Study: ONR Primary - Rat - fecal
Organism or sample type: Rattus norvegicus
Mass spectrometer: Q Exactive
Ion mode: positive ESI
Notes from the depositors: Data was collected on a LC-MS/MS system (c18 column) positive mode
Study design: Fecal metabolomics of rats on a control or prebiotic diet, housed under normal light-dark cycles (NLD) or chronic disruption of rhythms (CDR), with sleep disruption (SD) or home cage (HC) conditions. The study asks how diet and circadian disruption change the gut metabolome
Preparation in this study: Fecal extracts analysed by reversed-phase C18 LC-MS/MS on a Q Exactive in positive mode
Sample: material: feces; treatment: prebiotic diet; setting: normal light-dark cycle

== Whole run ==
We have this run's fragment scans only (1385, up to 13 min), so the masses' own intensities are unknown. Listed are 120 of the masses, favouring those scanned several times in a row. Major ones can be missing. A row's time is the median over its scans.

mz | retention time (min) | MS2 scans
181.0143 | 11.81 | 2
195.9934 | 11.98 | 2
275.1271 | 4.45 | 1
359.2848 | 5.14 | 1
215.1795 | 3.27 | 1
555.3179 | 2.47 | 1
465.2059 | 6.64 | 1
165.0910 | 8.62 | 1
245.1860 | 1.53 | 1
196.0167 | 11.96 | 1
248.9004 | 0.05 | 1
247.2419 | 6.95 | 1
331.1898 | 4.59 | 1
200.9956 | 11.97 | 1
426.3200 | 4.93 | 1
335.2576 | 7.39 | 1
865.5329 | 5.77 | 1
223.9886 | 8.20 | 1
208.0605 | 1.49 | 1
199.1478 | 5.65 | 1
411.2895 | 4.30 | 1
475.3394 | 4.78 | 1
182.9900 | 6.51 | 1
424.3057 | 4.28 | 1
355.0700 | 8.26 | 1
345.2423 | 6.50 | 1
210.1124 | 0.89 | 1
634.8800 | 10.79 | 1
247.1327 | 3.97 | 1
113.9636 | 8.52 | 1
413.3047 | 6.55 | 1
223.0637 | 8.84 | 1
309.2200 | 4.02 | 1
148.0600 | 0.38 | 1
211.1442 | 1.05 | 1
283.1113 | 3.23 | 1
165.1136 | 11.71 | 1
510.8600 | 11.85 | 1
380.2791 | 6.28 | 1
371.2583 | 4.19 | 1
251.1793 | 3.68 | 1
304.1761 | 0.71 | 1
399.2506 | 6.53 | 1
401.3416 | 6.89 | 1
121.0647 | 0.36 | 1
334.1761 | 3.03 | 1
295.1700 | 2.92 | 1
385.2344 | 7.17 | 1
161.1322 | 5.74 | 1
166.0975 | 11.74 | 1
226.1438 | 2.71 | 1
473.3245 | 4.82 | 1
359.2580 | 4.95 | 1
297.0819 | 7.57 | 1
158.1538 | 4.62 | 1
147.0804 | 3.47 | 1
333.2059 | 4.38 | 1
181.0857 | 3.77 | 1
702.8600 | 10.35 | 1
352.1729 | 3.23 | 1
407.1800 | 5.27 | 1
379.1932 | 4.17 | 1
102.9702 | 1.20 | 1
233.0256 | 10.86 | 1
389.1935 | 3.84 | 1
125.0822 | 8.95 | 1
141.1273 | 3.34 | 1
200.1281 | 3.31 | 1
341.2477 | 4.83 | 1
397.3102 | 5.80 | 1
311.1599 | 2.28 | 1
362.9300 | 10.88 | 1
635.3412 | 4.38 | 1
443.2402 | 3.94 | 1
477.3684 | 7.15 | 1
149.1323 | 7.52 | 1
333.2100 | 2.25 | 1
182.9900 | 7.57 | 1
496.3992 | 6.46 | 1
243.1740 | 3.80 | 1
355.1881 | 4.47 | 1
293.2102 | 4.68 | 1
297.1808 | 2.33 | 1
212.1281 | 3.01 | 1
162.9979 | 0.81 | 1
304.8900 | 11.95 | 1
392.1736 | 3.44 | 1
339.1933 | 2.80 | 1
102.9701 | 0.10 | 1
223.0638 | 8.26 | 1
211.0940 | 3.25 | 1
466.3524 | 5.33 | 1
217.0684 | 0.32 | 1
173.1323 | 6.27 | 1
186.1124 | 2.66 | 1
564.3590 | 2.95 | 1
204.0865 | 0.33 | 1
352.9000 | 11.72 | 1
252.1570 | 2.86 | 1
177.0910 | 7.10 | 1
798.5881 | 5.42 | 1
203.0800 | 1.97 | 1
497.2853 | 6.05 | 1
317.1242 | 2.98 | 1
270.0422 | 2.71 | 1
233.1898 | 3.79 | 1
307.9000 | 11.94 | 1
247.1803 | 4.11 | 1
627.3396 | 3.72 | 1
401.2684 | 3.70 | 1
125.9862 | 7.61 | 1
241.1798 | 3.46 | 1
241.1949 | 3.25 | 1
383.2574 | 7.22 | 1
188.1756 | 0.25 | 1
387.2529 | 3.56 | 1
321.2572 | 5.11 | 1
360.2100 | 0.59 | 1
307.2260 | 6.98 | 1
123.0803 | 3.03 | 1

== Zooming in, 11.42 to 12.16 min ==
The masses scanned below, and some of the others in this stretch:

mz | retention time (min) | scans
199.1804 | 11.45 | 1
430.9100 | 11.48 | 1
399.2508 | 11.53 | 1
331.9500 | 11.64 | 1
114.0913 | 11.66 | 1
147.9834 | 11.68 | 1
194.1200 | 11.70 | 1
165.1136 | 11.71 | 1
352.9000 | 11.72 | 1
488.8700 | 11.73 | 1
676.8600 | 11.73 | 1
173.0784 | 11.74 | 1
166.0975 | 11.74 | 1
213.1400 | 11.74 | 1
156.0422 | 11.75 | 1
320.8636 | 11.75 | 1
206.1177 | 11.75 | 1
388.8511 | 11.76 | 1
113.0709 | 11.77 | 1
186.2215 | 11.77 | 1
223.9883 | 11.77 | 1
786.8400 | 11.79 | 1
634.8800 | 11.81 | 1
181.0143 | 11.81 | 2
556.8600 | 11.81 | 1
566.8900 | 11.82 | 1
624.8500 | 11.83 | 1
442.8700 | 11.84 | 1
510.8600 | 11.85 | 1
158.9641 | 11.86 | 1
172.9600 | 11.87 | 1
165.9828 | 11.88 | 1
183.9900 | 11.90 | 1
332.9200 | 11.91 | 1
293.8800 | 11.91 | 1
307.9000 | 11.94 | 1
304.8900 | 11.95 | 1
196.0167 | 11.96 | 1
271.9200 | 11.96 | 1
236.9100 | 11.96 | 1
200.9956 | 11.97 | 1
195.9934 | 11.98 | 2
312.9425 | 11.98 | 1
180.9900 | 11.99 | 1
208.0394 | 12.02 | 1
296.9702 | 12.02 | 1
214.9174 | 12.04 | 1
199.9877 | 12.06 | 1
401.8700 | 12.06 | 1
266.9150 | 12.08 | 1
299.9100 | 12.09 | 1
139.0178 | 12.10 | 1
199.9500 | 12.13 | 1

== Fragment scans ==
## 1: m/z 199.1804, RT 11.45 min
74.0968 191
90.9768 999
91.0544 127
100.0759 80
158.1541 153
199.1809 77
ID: Ion formula probably C11H23N2O+. Some main peaks are unassigned, so the spectrum may be mixed.

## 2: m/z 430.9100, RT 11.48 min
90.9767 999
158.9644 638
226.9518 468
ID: Reads as salt cluster ion.

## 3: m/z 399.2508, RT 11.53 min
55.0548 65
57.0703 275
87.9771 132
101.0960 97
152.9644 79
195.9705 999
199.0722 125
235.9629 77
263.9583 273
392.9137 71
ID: The ion is C18H40O7P+. Some main peaks are unassigned, so the spectrum may be mixed.

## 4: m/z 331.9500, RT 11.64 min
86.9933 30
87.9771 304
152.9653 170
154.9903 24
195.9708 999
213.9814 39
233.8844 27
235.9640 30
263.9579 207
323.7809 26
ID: Reads as inorganic or metal-containing ion.

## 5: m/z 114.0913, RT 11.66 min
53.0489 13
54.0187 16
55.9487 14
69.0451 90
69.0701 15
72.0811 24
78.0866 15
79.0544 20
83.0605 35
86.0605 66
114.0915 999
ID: The ion is C6H12NO+.

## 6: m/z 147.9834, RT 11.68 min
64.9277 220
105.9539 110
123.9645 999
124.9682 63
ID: Reads as inorganic or metal-containing ion.

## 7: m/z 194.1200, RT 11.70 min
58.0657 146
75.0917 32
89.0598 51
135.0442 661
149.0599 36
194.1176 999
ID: Low-mass fragments fit 89.0598 C4H9O2+, 58.0657 C3H8N+. Formula: undetermined. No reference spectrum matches.

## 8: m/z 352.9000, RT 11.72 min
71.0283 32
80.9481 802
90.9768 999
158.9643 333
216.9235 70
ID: Reads as inorganic or metal-containing ion.

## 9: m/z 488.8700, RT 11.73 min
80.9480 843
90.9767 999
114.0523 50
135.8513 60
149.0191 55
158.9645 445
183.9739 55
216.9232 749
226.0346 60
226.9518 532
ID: Reads as inorganic or metal-containing ion.

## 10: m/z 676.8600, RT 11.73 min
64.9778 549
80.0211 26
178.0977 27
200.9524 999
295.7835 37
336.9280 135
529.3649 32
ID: Reads as inorganic or metal-containing ion.

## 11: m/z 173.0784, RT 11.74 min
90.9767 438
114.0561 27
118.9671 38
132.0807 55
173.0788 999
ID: Ion formula probably C6H14NaO4+.

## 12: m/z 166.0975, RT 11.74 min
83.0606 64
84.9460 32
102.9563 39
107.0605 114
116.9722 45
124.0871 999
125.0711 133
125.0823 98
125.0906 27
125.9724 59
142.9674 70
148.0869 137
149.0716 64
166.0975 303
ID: C8H12N3O+; most likely C8H11N3O as [M+H]+. No structure assigned.
Assigned peaks:
- m/z 166.0975 C8H12N3O+ (precursor)
- m/z 149.0716 C8H9N2O+ (loss of NH3)
- m/z 148.0869 C8H10N3+ (loss of H2O)
- m/z 125.0711 C6H9N2O+ (loss of C2H3N)
- m/z 124.0871 C6H10N3+ (loss of C2H2O)
- m/z 107.0605 C6H7N2+ (loss of C2H5NO)
- m/z 83.0606 C4H7N2+ (loss of C4H5NO)
Candidates for C8H11N3O [M+H]+, with the chance of each:
- N-(2,5-dimethylpyrimidin-4-yl)acetamide, CC(=O)Nc1nc(C)ncc1C (in silico) (0.09)
- CC(=O)Nc1cnc(C)nc1C (in silico) (0.04)
- CC(=O)Nc1nc(C)cnc1C (in silico) (0.04)
- not listed (0.83)

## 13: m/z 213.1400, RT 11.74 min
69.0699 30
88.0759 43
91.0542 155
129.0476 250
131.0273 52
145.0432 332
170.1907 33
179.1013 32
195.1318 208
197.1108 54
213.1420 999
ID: Low-mass fragments fit 91.0542 C7H7+, 69.0699 C5H9+. Possible markers: 91.0542 (benzyl or tropylium). Formula: undetermined. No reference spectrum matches.

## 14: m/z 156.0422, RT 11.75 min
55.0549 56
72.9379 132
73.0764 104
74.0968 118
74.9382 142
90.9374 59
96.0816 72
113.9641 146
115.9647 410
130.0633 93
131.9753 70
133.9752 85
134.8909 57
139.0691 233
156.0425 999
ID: Reads as inorganic or metal-containing ion. A better scan would help confirm this.

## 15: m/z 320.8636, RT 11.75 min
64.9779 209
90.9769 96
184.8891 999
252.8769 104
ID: Reads as inorganic or metal-containing ion.

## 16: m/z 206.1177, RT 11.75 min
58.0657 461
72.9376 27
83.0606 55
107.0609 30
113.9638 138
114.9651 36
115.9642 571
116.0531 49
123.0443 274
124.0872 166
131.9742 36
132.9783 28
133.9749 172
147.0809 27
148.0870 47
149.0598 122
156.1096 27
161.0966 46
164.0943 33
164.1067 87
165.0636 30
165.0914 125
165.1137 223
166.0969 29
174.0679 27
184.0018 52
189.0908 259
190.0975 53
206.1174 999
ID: The ion is C12H16NO2+.
Assigned peaks:
- m/z 206.1174 C12H16NO2+ (precursor)
- m/z 189.0908 C12H13O2+ (loss of NH3)
- m/z 165.0914 C10H13O2+ (loss of C2H3N)
- m/z 164.1067 C10H14NO+ (loss of C2H2O)
- m/z 161.0966 C11H13O+ (loss of CH3NO)
- m/z 149.0598 C9H9O2+ (loss of C3H7N)
- m/z 147.0809 C10H11O+ (loss of C2H5NO)
- m/z 123.0443 C7H7O2+ (loss of C5H9N)
- m/z 58.0657 C3H8N+

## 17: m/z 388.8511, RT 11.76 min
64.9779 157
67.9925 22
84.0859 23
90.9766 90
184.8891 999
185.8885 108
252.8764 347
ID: Reads as inorganic or metal-containing ion.

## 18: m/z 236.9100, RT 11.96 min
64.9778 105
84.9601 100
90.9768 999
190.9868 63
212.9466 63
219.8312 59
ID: Reads as inorganic or metal-containing ion.

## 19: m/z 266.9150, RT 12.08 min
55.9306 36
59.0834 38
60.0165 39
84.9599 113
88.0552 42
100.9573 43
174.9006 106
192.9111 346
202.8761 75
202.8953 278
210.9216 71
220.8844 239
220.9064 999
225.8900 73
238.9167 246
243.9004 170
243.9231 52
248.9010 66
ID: Reads as inorganic or metal-containing ion.

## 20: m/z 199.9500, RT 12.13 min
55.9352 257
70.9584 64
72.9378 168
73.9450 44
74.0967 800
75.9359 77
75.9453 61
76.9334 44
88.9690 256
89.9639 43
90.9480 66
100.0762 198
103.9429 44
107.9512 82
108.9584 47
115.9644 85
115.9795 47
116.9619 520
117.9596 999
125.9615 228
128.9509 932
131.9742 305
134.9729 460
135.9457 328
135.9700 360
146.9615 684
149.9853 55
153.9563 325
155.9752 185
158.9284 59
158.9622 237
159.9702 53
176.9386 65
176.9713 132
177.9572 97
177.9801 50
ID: Reads as inorganic or metal-containing ion.

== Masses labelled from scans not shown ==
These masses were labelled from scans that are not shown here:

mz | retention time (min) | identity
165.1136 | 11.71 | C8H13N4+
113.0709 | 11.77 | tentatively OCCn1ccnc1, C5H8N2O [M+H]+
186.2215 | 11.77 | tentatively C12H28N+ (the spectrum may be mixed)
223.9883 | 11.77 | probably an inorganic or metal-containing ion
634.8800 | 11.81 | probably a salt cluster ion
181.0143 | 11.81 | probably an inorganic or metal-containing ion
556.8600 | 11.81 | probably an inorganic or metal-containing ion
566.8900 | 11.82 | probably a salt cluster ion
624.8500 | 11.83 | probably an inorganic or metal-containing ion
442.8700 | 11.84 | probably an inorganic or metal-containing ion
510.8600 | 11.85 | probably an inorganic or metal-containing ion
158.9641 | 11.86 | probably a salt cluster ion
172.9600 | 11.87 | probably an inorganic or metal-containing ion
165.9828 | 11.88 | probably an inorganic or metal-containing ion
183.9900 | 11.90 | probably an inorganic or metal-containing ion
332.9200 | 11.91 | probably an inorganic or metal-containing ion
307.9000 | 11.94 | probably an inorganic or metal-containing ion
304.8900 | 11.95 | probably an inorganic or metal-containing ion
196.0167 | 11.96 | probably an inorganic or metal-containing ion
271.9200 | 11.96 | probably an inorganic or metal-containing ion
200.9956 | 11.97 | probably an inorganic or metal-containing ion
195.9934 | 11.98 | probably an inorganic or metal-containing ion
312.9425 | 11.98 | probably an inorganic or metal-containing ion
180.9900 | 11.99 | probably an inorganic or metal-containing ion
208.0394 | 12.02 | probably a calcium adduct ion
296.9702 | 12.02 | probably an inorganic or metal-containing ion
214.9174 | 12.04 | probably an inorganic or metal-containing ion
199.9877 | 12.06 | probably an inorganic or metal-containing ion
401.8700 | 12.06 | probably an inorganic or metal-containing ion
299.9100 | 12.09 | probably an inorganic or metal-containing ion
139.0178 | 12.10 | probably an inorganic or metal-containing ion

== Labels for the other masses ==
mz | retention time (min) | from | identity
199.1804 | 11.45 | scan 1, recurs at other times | tentatively C11H23N2O+ (the spectrum may be mixed) (perhaps background, or a peak's tail)
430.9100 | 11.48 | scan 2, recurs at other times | probably a salt cluster ion (perhaps background, or a peak's tail)
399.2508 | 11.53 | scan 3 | probably C18H40O7P+ (the spectrum may be mixed)
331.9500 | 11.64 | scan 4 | probably an inorganic or metal-containing ion
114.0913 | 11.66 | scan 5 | probably C6H12NO+
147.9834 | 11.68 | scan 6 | probably an inorganic or metal-containing ion
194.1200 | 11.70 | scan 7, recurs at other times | unlabelled (perhaps background, or a peak's tail)
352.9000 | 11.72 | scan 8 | probably an inorganic or metal-containing ion
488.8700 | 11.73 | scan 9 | probably an inorganic or metal-containing ion
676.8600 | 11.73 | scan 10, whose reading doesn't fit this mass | unlabelled
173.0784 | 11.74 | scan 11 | tentatively C6H14NaO4+
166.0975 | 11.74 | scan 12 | probably C8H11N3O [M+H]+
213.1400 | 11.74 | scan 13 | unlabelled
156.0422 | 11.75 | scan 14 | probably an inorganic or metal-containing ion
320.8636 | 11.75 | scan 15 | probably an inorganic or metal-containing ion
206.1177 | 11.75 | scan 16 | C12H16NO2+
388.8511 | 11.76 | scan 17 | probably an inorganic or metal-containing ion
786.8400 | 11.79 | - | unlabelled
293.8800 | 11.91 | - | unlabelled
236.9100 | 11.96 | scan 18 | probably an inorganic or metal-containing ion
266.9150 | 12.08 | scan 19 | probably an inorganic or metal-containing ion
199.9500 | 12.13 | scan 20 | probably an inorganic or metal-containing ion